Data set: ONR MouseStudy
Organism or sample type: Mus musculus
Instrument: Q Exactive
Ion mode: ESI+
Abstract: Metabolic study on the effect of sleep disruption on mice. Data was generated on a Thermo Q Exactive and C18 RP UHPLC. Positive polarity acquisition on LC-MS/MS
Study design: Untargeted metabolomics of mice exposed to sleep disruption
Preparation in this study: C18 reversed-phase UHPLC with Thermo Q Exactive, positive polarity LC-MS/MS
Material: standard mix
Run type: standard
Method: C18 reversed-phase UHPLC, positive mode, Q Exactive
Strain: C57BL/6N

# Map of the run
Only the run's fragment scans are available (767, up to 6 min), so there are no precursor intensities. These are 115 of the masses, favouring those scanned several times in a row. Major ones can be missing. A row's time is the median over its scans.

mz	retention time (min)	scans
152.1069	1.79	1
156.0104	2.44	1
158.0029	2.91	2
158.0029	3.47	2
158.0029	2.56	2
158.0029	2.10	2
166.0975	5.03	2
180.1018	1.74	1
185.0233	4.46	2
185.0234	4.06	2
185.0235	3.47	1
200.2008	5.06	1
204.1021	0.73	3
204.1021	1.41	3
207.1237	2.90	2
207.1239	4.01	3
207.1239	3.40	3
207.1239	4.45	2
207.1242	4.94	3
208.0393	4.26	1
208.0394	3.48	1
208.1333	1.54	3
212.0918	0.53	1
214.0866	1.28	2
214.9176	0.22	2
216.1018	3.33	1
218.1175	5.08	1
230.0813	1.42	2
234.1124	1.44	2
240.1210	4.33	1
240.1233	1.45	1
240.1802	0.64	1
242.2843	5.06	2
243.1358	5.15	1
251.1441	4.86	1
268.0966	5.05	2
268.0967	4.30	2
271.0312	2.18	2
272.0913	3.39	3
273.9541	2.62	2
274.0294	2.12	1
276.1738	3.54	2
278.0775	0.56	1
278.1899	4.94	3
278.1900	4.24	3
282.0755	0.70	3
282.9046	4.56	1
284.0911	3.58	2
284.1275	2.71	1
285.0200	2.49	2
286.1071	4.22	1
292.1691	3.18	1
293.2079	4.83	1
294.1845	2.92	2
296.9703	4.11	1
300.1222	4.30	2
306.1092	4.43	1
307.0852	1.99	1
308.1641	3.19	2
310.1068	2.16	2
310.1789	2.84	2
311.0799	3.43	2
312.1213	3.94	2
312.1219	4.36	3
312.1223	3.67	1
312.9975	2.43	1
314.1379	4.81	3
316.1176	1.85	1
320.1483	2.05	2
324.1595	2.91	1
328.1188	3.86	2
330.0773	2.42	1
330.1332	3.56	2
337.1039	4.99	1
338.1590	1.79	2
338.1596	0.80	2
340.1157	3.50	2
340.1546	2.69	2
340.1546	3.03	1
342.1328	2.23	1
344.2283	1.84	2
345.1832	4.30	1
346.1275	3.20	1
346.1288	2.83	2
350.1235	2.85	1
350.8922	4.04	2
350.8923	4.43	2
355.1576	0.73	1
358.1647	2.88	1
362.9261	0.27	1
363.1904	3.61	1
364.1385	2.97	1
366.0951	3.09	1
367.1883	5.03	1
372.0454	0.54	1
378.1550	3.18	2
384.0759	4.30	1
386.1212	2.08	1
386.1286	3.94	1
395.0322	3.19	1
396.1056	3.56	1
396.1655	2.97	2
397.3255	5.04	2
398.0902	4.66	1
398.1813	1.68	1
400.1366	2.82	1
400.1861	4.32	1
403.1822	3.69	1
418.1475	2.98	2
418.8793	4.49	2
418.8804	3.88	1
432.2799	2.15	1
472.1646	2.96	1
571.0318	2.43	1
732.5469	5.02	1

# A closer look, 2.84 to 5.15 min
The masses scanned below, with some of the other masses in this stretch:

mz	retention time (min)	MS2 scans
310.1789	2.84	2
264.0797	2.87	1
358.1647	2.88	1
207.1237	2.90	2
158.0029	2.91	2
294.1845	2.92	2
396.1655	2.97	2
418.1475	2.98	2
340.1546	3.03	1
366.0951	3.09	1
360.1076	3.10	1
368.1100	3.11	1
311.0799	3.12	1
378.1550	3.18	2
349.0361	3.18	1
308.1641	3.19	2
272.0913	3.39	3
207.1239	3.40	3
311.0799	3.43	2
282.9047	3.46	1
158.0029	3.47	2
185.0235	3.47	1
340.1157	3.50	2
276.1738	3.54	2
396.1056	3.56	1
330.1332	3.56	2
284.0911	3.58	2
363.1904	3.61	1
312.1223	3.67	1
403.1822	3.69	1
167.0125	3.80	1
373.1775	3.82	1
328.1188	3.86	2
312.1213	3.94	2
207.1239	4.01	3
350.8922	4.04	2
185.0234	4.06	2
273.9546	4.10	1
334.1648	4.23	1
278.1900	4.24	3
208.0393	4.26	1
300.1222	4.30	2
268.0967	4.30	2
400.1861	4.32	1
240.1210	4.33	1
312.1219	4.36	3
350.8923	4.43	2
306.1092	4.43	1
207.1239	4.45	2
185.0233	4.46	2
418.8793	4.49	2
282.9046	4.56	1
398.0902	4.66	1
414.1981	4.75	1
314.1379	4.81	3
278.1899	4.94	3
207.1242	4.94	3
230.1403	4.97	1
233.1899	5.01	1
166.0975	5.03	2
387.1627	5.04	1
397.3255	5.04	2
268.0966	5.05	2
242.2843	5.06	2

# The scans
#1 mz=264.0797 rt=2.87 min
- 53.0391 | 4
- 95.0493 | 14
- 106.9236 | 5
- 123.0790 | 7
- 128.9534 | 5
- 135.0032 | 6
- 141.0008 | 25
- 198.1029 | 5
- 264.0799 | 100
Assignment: Likely N-(4,6-dimethylpyrimidin-2-yl)benzenesulfonamide, Cc1cc(C)nc(NS(=O)(=O)c2ccccc2)n1 (C12H13N3O2S, [M+H]+).
Possible structures for C12H13N3O2S [M+H]+ (probability): N-(4,6-dimethylpyrimidin-2-yl)benzenesulfonamide, Cc1cc(C)nc(NS(=O)(=O)c2ccccc2)n1 71%; something else 29%
Peaks: 264.0799 precursor; 198.1029 C12H12N3+ (H2O2S lost); 141.0008 C6H5O2S+ (*S(=O)(=O)c1ccccc1); 123.0790 C6H9N3+•; 95.0493 C6H7O+; 53.0391 C4H5+

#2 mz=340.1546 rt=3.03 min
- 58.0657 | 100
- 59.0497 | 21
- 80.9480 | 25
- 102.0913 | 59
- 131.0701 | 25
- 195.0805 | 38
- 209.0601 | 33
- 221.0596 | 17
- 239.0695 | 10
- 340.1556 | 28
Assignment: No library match. Tentative formulas, best first: C20H22NO4+, score 0.84. Assuming C20H22NO4+: peaks explained: 239.0695 C15H11O3+, 221.0596 C15H9O2+, 209.0601 C14H9O2+, 195.0805 C14H11O+, 131.0701 C6H11O3+, 102.0913 C5H12NO+, 59.0497 C3H7O+, 58.0657 C3H8N+.

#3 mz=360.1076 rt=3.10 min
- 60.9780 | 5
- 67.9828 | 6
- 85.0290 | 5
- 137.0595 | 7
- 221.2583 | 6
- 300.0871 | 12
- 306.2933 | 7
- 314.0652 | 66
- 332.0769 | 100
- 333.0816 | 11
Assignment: Ion C18H18NO7+, likely [M+H]+ of C18H17NO7; structure open.
Peaks: 332.0769 C16H14NO7+ (C2H4 lost); 314.0652 C16H12NO6+ (C2H6O lost); 300.0871 C16H14NO5+ (C2H4O2 lost); 137.0595 C8H9O2+; 85.0290 C4H5O2+

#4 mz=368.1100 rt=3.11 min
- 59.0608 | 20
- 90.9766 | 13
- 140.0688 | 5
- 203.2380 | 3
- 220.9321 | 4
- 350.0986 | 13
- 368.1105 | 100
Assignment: Composition C18H19NNaO6+; not identified further. This ion alone may not settle the call.

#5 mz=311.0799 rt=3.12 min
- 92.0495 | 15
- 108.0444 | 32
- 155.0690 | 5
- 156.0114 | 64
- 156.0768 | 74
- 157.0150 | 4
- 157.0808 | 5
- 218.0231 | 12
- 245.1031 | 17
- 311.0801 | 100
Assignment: [M+H]+ of Sulfadimethoxine (C12H14N4O4S); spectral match. COc1cc(NS(=O)(=O)c2ccc(N)cc2)nc(OC)n1 Ambiguous: Sulfadoxine (COc1ncnc(NS(=O)(=O)c2ccc(N)cc2)c1OC) fits too.
Peaks: 311.0801 precursor; 245.1031 C12H13N4O2+ (H2O2S lost); 218.0231 C6H8N3O4S+ (C6H7N lost); 156.0768 C6H10N3O2+; 156.0114 C6H6NO2S+; 108.0444 C6H6NO+; 92.0495 C6H6N+

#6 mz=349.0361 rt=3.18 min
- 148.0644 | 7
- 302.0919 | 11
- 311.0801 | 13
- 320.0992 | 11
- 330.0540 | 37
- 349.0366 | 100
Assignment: Appears at about the same time as scan 5, and the two masses fit one molecule, C12H14N4O4S, as [M+H]+ there and [M+K]+ here. So this ion is probably C12H14KN4O4S+.

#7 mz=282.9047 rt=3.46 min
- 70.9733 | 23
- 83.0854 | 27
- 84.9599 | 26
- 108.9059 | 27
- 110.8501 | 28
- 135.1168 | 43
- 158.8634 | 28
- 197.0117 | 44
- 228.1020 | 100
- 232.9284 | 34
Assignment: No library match. No formula scored well.

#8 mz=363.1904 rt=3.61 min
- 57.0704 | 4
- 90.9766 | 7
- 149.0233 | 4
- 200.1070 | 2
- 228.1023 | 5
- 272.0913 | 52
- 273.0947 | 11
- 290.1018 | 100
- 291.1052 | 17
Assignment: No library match. Tentative formulas, best first: C19H27N2O5+, score 0.09.

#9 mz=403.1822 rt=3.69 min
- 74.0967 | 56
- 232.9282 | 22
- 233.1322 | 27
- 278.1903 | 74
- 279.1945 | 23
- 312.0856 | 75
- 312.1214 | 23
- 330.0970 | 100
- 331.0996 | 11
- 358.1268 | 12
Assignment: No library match. No formula scored well.

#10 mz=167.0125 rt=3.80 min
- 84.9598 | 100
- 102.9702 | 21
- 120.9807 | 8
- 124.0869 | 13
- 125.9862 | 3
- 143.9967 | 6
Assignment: Likely calcium adduct ion: CaC5H7N2O2+.

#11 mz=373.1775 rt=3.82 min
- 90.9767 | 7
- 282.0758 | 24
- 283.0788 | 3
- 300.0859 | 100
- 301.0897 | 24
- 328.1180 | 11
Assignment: Tentative composition C20H30KO4+. This ion alone may not settle the call. Some main peaks are unassigned, so the spectrum may be mixed.

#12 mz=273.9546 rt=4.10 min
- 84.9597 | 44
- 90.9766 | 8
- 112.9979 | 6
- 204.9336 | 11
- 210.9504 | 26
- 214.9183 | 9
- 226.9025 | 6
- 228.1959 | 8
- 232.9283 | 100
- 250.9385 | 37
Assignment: Reads as inorganic or metal-containing ion.

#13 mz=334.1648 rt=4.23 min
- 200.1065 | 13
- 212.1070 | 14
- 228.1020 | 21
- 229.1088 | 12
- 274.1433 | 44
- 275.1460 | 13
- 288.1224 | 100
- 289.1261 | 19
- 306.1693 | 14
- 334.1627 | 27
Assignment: Ion C18H24NO5+, likely [M+H]+ of C18H23NO5; structure open.
Peaks: 334.1627 precursor; 306.1693 C17H24NO4+ (CO lost); 288.1224 C16H18NO4+ (C2H6O lost); 274.1433 C16H20NO3+ (C2H4O2 lost); 229.1088 C14H15NO2+•; 228.1020 C14H14NO2+; 212.1070 C14H14NO+; 200.1065 C13H14NO+

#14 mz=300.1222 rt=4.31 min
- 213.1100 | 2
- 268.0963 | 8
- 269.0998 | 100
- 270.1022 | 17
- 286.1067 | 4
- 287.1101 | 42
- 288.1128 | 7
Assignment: Tentative composition C17H18NO4+. Some main peaks are unassigned, so the spectrum may be mixed.

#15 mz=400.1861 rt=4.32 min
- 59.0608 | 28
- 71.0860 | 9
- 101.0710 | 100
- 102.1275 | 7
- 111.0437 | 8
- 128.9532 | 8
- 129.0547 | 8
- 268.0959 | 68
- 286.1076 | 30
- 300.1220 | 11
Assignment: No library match. Tentative formulas, best first: C21H26N3O5+, score 0.53. The first would be C21H25N3O5 as [M+H]+. Assuming C21H26N3O5+: assigned product ions: 300.1220 C17H18NO4+, 286.1076 C16H16NO4+, 268.0959 C16H14NO3+, 129.0547 C6H9O3+, 111.0437 C6H7O2+, 102.1275 C6H16N+, 101.0710 C4H9N2O+, 71.0860 C5H11+, 59.0608 C2H7N2+.

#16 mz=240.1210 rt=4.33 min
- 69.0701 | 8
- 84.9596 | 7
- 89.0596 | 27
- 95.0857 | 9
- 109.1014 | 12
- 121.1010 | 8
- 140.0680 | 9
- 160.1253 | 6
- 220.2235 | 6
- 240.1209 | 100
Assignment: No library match. No formula scored well.

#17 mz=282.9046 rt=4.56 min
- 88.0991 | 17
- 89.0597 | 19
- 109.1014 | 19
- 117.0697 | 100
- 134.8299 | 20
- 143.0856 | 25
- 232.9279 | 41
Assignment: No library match. No formula scored well.

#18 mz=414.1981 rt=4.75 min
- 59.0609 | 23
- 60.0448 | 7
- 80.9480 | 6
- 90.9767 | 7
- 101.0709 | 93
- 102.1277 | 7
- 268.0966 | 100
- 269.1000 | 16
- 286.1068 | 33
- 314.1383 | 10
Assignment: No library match. No formula scored well.

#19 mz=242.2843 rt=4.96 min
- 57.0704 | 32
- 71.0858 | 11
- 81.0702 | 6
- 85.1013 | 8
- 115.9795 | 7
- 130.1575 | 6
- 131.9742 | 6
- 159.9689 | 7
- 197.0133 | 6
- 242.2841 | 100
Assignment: Composition C16H36N+; not identified further.

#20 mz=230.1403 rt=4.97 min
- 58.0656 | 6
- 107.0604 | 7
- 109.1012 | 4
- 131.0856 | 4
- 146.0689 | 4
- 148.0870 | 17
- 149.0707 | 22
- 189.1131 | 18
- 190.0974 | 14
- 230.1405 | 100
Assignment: Tentative composition C12H16N5+.
Peaks: 230.1405 precursor; 189.1131 C10H13N4+ (C2H3N lost); 148.0870 C8H10N3+ (C4H6N2 lost); 109.1012 C8H13+; 107.0604 C6H7N2+; 58.0656 C3H8N+

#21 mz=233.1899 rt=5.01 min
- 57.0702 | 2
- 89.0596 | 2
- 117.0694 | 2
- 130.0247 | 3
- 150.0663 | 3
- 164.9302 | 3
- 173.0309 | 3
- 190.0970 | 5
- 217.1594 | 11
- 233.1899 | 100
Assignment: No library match. No formula scored well.

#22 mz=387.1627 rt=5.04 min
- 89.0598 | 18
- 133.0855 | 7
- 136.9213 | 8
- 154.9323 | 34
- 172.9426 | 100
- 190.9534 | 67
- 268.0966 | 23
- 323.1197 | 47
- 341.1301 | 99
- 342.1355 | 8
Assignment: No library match. No formula scored well.

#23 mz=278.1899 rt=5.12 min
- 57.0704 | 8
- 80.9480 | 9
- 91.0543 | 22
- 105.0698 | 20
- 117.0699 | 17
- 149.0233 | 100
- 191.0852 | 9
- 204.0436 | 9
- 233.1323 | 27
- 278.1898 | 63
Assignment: Composition C20H24N+; not identified further.

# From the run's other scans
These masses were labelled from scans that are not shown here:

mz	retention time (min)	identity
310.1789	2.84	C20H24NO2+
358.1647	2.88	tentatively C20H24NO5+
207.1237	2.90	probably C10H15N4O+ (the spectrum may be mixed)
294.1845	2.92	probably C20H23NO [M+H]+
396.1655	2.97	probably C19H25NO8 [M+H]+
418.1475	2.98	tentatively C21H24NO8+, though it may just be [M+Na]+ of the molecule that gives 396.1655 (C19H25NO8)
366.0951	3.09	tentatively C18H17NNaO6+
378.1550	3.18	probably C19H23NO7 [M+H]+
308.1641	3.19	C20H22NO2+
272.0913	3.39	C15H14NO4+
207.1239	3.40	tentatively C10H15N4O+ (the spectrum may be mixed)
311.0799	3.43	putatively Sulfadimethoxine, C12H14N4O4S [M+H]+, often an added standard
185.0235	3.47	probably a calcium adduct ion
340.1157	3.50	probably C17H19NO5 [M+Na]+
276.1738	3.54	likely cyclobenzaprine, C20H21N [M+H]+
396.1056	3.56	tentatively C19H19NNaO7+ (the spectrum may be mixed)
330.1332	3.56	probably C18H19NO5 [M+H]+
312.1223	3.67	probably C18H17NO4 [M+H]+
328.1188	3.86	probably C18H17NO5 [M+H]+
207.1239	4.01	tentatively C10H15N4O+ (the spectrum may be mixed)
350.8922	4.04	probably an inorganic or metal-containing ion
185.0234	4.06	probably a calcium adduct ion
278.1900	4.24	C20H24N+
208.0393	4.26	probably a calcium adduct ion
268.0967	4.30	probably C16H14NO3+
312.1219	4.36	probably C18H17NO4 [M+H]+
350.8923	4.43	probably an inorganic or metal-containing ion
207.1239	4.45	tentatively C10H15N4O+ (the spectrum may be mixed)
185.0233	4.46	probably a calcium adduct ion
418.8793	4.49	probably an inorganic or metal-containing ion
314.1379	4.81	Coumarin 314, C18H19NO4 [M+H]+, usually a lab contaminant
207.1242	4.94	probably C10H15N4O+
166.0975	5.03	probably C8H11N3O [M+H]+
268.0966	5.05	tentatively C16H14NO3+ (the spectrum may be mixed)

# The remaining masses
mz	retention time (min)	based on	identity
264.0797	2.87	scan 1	likely N-(4,6-dimethylpyrimidin-2-yl)benzenesulfonamide, C12H13N3O2S [M+H]+, often an added standard
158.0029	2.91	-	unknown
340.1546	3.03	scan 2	unknown
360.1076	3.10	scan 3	probably C18H17NO7 [M+H]+
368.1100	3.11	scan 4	probably C18H19NNaO6+
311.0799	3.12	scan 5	putatively Sulfadimethoxine or an isomer, C12H14N4O4S [M+H]+, often an added standard
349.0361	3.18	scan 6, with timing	probably [M+K]+ of the molecule that gives 311.0799 (putatively Sulfadimethoxine or an isomer), often an added standard
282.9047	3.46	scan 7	unknown
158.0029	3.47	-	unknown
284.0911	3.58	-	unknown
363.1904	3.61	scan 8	unknown
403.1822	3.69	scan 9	unknown
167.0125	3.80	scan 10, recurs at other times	probably a calcium adduct ion (perhaps background, or a peak's tail)
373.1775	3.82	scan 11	tentatively C20H30KO4+ (the spectrum may be mixed)
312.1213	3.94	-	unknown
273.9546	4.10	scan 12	probably an inorganic or metal-containing ion
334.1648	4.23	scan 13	probably C18H23NO5 [M+H]+
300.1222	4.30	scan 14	tentatively C17H18NO4+ (the spectrum may be mixed)
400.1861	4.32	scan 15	unknown
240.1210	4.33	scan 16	unknown
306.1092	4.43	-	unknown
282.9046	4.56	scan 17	unknown
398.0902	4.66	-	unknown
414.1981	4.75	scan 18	unknown
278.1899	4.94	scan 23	probably C20H24N+
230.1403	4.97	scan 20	tentatively C12H16N5+
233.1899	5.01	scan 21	unknown
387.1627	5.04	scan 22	unknown
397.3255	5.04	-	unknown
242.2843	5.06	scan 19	probably C16H36N+

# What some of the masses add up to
- At 3.12 min, 2 masses probably come from one molecule, putatively Sulfadimethoxine or an isomer (C12H14N4O4S), often an added standard: 311.0799 [M+H]+ and 349.0361 [M+K]+.